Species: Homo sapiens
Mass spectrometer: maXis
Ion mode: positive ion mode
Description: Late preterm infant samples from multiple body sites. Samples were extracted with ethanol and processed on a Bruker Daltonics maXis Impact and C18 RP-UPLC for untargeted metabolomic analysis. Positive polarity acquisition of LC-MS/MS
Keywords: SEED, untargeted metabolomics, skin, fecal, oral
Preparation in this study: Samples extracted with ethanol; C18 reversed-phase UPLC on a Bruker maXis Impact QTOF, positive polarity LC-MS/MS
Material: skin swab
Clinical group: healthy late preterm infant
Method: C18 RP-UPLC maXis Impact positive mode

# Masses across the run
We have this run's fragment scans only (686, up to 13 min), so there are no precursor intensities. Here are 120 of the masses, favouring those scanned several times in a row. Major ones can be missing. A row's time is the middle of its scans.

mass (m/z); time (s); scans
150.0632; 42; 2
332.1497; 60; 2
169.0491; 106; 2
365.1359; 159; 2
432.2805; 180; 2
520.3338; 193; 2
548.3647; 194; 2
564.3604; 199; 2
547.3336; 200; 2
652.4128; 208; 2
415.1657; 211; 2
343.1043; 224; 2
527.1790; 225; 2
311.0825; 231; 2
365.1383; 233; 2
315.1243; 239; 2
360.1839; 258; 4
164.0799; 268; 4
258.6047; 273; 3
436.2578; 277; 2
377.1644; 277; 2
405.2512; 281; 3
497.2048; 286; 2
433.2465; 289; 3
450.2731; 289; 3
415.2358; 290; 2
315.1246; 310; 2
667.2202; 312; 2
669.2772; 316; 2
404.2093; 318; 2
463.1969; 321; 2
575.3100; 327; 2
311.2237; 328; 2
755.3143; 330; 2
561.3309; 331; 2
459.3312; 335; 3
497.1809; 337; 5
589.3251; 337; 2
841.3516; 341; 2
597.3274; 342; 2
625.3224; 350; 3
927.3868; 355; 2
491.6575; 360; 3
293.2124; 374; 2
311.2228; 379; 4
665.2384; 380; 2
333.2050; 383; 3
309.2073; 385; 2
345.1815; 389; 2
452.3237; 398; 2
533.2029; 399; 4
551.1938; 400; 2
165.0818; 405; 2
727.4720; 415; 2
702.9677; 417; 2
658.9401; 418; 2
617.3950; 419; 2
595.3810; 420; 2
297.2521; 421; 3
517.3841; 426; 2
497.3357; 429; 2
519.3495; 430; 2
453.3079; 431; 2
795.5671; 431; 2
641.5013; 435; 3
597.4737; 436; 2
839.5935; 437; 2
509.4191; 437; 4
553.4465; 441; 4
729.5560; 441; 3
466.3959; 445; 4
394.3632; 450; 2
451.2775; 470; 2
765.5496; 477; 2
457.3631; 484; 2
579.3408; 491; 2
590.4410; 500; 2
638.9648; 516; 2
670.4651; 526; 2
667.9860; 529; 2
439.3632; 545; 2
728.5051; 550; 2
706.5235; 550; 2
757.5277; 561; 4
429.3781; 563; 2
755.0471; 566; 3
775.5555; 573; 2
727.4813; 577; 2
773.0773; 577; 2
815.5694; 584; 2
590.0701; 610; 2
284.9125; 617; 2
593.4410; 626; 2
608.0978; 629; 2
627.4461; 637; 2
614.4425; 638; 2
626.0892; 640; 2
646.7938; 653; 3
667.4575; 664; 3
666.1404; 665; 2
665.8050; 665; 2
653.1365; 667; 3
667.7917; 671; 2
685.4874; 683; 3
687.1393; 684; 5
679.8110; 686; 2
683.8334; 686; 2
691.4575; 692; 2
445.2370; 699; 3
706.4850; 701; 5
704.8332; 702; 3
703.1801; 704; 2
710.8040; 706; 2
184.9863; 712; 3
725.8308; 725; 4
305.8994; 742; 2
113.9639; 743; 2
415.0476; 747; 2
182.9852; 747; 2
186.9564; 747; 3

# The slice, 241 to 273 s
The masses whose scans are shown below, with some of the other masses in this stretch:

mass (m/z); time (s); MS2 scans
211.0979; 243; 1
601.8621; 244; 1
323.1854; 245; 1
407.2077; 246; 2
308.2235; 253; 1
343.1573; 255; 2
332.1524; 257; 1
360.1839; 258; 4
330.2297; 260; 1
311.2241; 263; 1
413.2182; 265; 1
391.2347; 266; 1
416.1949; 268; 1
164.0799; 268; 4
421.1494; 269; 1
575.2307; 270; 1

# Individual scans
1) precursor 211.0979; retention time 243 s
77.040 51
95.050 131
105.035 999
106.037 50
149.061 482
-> Likely 2-(2-Hydroxyethoxy)ethyl benzoate, O=C(OCCOCCO)c1ccccc1 (C11H14O4, [M+H]+). Likely class: Benzene and substituted derivatives.
Fragment ions: 77.040 C6H5+ phenyl; 95.050 C6H7O+; 105.035 C7H5O+ benzoyl; 149.061 C9H9O2+ (*CCOC(=O)c1ccccc1)
Ranked candidates for C11H14O4 [M+H]+: 2-(2-Hydroxyethoxy)ethyl benzoate, O=C(OCCOCCO)c1ccccc1 0.75; other 0.25

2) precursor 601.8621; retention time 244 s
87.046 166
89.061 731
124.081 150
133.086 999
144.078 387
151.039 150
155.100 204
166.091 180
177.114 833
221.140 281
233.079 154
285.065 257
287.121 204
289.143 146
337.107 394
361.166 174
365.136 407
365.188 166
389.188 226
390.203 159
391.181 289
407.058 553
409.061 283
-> Low-mass fragments fit 89.061 C4H9O2+, 87.046 C4H7O2+. Commonly read as 89.061 (polyethylene glycol unit), though other structures fit. No confident formula. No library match.

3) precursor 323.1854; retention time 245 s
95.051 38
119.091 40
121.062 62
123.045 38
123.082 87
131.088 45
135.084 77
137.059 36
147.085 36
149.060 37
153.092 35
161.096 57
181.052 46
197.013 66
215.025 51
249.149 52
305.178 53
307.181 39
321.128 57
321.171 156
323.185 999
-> Composition C16H28NaO5+; not identified further. This scan alone may not settle the call.

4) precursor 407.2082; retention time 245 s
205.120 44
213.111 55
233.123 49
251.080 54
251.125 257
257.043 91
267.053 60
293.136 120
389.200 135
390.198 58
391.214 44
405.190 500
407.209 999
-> Tentative composition C22H31O7+. This scan alone may not settle the call.

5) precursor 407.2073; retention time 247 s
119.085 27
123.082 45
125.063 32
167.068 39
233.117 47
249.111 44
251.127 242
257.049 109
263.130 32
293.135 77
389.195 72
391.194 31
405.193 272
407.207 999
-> Tentative composition C22H31O7+. This scan alone may not settle the call.

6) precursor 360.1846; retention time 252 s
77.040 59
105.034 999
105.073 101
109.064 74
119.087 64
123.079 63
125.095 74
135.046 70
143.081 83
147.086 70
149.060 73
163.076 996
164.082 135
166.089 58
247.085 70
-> [M+NH4]+ of C20H22O5; best candidate, uncertain: Di(propylene glycol) dibenzoate, CC(COCC(C)OC(=O)c1ccccc1)OC(=O)c1ccccc1. Likely class: Benzene and substituted derivatives.
Fragment ions: 77.040 C6H5+; 105.034 C7H5O+; 109.064 C7H9O+; 119.087 C9H11+; 123.079 C8H11O+; 125.095 C8H13O+; 135.046 C8H7O2+; 149.060 C9H9O2+; 163.076 C10H11O2+
Ranked candidates for C20H22O5 [M+NH4]+: Di(propylene glycol) dibenzoate, CC(COCC(C)OC(=O)c1ccccc1)OC(=O)c1ccccc1 0.60; 2-(2-benzoyloxypropoxy)propyl benzoate, CC(COC(=O)c1ccccc1)OCC(C)OC(=O)c1ccccc1 0.14; 2-(1-benzoyloxypropan-2-yloxy)propyl benzoate, CC(COC(=O)c1ccccc1)OC(C)COC(=O)c1ccccc1 0.06; 3-(3-benzoyloxypropoxy)propyl benzoate, O=C(OCCCOCCCOC(=O)c1ccccc1)c1ccccc1 0.04; other 0.16

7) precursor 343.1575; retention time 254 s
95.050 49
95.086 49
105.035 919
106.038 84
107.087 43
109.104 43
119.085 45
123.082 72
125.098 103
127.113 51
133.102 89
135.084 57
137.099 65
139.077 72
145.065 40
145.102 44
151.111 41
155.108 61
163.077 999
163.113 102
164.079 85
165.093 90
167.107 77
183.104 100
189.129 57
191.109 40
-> [M+H]+ of C20H22O5; a weak lead is Di(propylene glycol) dibenzoate, CC(COCC(C)OC(=O)c1ccccc1)OC(=O)c1ccccc1 or something close to it. This scan alone may not settle the call.
Fragment ions: 95.050 C6H7O+; 95.086 C7H11+; 105.035 C7H5O+; 107.087 C8H11+; 119.085 C9H11+; 123.082 C8H11O+; 127.113 C8H15O+; 133.102 C10H13+; 139.077 C8H11O2+; 145.065 C10H9O+; 145.102 C11H13+; 151.111 C10H15O+; 155.108 C9H15O2+; 163.077 C10H11O2+; 163.113 C11H15O+; 165.093 C10H13O2+; 167.107 C10H15O2+; 183.104 C10H15O3+; 189.129 C13H17O+; 191.109 C12H15O2+
Ranked candidates for C20H22O5 [M+H]+: Di(propylene glycol) dibenzoate, CC(COCC(C)OC(=O)c1ccccc1)OC(=O)c1ccccc1 0.39; 2-(2-benzoyloxypropoxy)propyl benzoate, CC(COC(=O)c1ccccc1)OCC(C)OC(=O)c1ccccc1 0.22; 3-(3-benzoyloxypropoxy)propyl benzoate, O=C(OCCCOCCCOC(=O)c1ccccc1)c1ccccc1 0.12; 3-(2-benzoyloxypropoxy)propyl benzoate, CC(COCCCOC(=O)c1ccccc1)OC(=O)c1ccccc1 0.03; other 0.24

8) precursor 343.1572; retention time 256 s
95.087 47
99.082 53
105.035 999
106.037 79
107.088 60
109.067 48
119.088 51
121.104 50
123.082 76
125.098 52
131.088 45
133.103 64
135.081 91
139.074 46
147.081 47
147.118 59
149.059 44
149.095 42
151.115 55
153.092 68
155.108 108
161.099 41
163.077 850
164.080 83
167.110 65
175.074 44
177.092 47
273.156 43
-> [M+H]+ of C20H22O5; a weak lead is Di(propylene glycol) dibenzoate, CC(COCC(C)OC(=O)c1ccccc1)OC(=O)c1ccccc1 or something close to it. This scan alone may not settle the call.
Fragment ions: 95.087 C7H11+; 99.082 C6H11O+; 105.035 C7H5O+; 123.082 C8H11O+; 125.098 C8H13O+; 133.103 C10H13+; 135.081 C9H11O+; 139.074 C8H11O2+; 147.081 C10H11O+; 147.118 C11H15+; 149.059 C9H9O2+; 149.095 C10H13O+; 153.092 C9H13O2+; 155.108 C9H15O2+; 163.077 C10H11O2+; 175.074 C11H11O2+; 177.092 C11H13O2+
Ranked candidates for C20H22O5 [M+H]+: Di(propylene glycol) dibenzoate, CC(COCC(C)OC(=O)c1ccccc1)OC(=O)c1ccccc1 0.39; 2-(2-benzoyloxypropoxy)propyl benzoate, CC(COC(=O)c1ccccc1)OCC(C)OC(=O)c1ccccc1 0.22; 3-(3-benzoyloxypropoxy)propyl benzoate, O=C(OCCCOCCCOC(=O)c1ccccc1)c1ccccc1 0.12; 3-(2-benzoyloxypropoxy)propyl benzoate, CC(COCCCOC(=O)c1ccccc1)OC(=O)c1ccccc1 0.03; other 0.24

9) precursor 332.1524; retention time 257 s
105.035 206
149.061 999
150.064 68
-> Likely Diethylene glycol dibenzoate, O=C(OCCOCCOC(=O)c1ccccc1)c1ccccc1 (C18H18O5, [M+NH4]+). Likely class: Benzene and substituted derivatives. This scan alone may not settle the call.
Fragment ions: 105.035 C7H5O+ benzoyl; 149.061 C9H9O2+ (*CCOC(=O)c1ccccc1)
Ranked candidates for C18H18O5 [M+NH4]+: Diethylene glycol dibenzoate, O=C(OCCOCCOC(=O)c1ccccc1)c1ccccc1 0.80; other 0.20

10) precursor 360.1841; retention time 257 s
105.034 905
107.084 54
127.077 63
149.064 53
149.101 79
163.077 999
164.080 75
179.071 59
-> [M+NH4]+ of C20H22O5; best candidate, uncertain: Di(propylene glycol) dibenzoate, CC(COCC(C)OC(=O)c1ccccc1)OC(=O)c1ccccc1. Likely class: Benzene and substituted derivatives.
Fragment ions: 105.034 C7H5O+; 107.084 C8H11+; 127.077 C7H11O2+; 163.077 C10H11O2+; 179.071 C10H11O3+
Ranked candidates for C20H22O5 [M+NH4]+: Di(propylene glycol) dibenzoate, CC(COCC(C)OC(=O)c1ccccc1)OC(=O)c1ccccc1 0.62; 2-(2-benzoyloxypropoxy)propyl benzoate, CC(COC(=O)c1ccccc1)OCC(C)OC(=O)c1ccccc1 0.14; 2-(1-benzoyloxypropan-2-yloxy)propyl benzoate, CC(COC(=O)c1ccccc1)OC(C)COC(=O)c1ccccc1 0.06; 3-(3-benzoyloxypropoxy)propyl benzoate, O=C(OCCCOCCCOC(=O)c1ccccc1)c1ccccc1 0.04; other 0.14

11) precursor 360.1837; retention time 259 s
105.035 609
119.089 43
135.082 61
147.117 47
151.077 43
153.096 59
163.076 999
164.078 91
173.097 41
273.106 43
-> [M+NH4]+ of C20H22O5; best candidate, uncertain: Di(propylene glycol) dibenzoate, CC(COCC(C)OC(=O)c1ccccc1)OC(=O)c1ccccc1. Likely class: Benzene and substituted derivatives.
Fragment ions: 105.035 C7H5O+; 135.082 C9H11O+; 147.117 C11H15+; 151.077 C9H11O2+; 163.076 C10H11O2+; 173.097 C12H13O+
Ranked candidates for C20H22O5 [M+NH4]+: Di(propylene glycol) dibenzoate, CC(COCC(C)OC(=O)c1ccccc1)OC(=O)c1ccccc1 0.62; 2-(2-benzoyloxypropoxy)propyl benzoate, CC(COC(=O)c1ccccc1)OCC(C)OC(=O)c1ccccc1 0.14; 2-(1-benzoyloxypropan-2-yloxy)propyl benzoate, CC(COC(=O)c1ccccc1)OC(C)COC(=O)c1ccccc1 0.06; 3-(3-benzoyloxypropoxy)propyl benzoate, O=C(OCCCOCCCOC(=O)c1ccccc1)c1ccccc1 0.04; other 0.14

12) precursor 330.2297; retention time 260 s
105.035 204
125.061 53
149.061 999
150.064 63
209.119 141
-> Ion C17H32NO5+, likely [M+NH4]+ of C17H28O5; structure open. This scan alone may not settle the call.
Fragment ions: 105.035 C7H5O+; 125.061 C7H9O2+; 149.061 C9H9O2+

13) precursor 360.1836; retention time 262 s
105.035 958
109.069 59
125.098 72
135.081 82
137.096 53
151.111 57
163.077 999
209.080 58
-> Tentative composition C20H26NO5+. This ion alone may not settle the call.
Fragment ions: 105.035 C7H5O+; 135.081 C9H11O+; 137.096 C9H13O+; 151.111 C10H15O+; 163.077 C10H11O2+; 209.080 C11H13O4+

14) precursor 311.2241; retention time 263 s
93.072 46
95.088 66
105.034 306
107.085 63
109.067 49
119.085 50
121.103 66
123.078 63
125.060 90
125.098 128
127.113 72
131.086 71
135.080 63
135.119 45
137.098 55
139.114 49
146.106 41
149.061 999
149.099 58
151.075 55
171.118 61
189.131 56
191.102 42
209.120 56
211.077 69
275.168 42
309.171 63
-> Tentative composition C18H31O4+.
Fragment ions: 105.034 C7H5O+; 107.085 C8H11+; 109.067 C7H9O+; 119.085 C9H11+; 121.103 C9H13+; 125.060 C7H9O2+; 125.098 C8H13O+; 127.113 C8H15O+; 131.086 C10H11+; 135.080 C9H11O+; 137.098 C9H13O+; 139.114 C9H15O+; 149.061 C9H9O2+; 151.075 C9H11O2+; 171.118 C13H15+; 209.120 C12H17O3+

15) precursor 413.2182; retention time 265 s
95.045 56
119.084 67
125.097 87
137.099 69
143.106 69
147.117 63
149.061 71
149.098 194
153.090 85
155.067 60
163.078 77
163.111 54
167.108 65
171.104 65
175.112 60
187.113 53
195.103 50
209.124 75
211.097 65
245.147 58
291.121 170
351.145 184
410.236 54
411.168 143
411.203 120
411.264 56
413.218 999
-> Tentative composition C21H33O8+. This scan alone may not settle the call.
Fragment ions: 119.084 C9H11+; 125.097 C8H13O+; 143.106 C8H15O2+; 147.117 C11H15+; 149.061 C9H9O2+; 149.098 C10H13O+; 153.090 C9H13O2+; 163.111 C11H15O+; 167.108 C10H15O2+; 175.112 C12H15O+; 187.113 C13H15O+; 195.103 C11H15O3+; 211.097 C11H15O4+; 351.145 C18H23O7+; 413.218 C21H33O8+ (precursor)

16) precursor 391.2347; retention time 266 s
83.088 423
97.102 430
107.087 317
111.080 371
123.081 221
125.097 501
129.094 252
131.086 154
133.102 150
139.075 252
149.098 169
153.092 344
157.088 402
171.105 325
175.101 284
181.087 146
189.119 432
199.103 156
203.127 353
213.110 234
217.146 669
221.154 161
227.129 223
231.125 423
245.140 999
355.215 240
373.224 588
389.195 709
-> Tentative composition C19H35O8+.
Fragment ions: 97.102 C7H13+; 107.087 C8H11+; 111.080 C7H11O+; 123.081 C8H11O+; 125.097 C8H13O+; 131.086 C10H11+; 133.102 C10H13+; 139.075 C8H11O2+; 153.092 C9H13O2+; 181.087 C10H13O3+; 203.127 C10H19O4+; 213.110 C11H17O4+; 217.146 C11H21O4+; 227.129 C12H19O4+; 231.125 C11H19O5+; 245.140 C12H21O5+; 355.215 C19H31O6+ loss of 2 H2O; 373.224 C19H33O7+ loss of H2O

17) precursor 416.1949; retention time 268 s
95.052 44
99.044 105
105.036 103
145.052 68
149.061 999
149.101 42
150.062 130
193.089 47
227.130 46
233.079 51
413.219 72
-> Tentative composition C19H30NO9+.
Fragment ions: 99.044 C5H7O2+; 149.061 C9H9O2+; 227.130 C12H19O4+
Ranked candidates for C19H26O9 [M+NH4]+: O=C(O)CCC(=O)OCCOCCOCCOCCOC(=O)c1ccccc1 (in silico) 0.17; other 0.83

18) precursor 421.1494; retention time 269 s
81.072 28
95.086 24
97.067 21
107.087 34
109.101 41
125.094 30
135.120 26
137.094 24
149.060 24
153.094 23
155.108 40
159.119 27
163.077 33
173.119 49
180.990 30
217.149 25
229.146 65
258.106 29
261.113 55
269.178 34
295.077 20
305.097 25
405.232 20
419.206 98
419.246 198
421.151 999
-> Tentative composition C19H26NaO9+. This scan alone may not settle the call.
Fragment ions: 95.086 C7H11+; 107.087 C8H11+; 109.101 C8H13+; 125.094 C6H14NaO+; 137.094 C7H14NaO+; 149.060 C9H9O2+; 155.108 C9H15O2+; 159.119 C12H15+; 163.077 C10H11O2+; 173.119 C9H17O3+; 229.146 C12H21O4+; 269.178 C15H25O4+; 295.077 C12H16NaO7+; 305.097 C14H18NaO6+; 421.151 C19H26NaO9+ (precursor)

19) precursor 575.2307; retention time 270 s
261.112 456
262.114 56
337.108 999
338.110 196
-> Tentative composition C31H36NaO9+.

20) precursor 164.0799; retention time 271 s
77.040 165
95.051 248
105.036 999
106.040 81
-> Composition C10H11O2+; not identified further. The selected precursor is its M+1 isotope peak.

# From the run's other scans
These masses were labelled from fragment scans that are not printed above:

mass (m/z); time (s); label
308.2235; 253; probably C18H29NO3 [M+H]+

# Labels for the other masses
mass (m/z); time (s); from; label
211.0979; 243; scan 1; likely 2-(2-Hydroxyethoxy)ethyl benzoate, C11H14O4 [M+H]+, usually a lab contaminant
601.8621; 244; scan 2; unlabelled
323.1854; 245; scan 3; probably C16H28NaO5+
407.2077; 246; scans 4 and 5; tentatively C22H31O7+
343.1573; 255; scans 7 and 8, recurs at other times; tentatively Di(propylene glycol) dibenzoate or an isomer, C20H22O5 [M+H]+, usually a lab contaminant (perhaps background, or a peak's tail)
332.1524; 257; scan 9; likely Diethylene glycol dibenzoate, C18H18O5 [M+NH4]+, usually a lab contaminant
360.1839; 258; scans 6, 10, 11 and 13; tentatively Di(propylene glycol) dibenzoate, C20H22O5 [M+NH4]+, usually a lab contaminant
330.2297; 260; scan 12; probably C17H28O5 [M+NH4]+
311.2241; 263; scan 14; tentatively C18H31O4+
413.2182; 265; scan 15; tentatively C21H33O8+
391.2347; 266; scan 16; tentatively C19H35O8+
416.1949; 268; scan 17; tentatively C19H30NO9+
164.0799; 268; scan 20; perhaps an isotope peak of C10H11O2+
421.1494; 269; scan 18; tentatively C19H26NaO9+
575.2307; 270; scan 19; tentatively C31H36NaO9+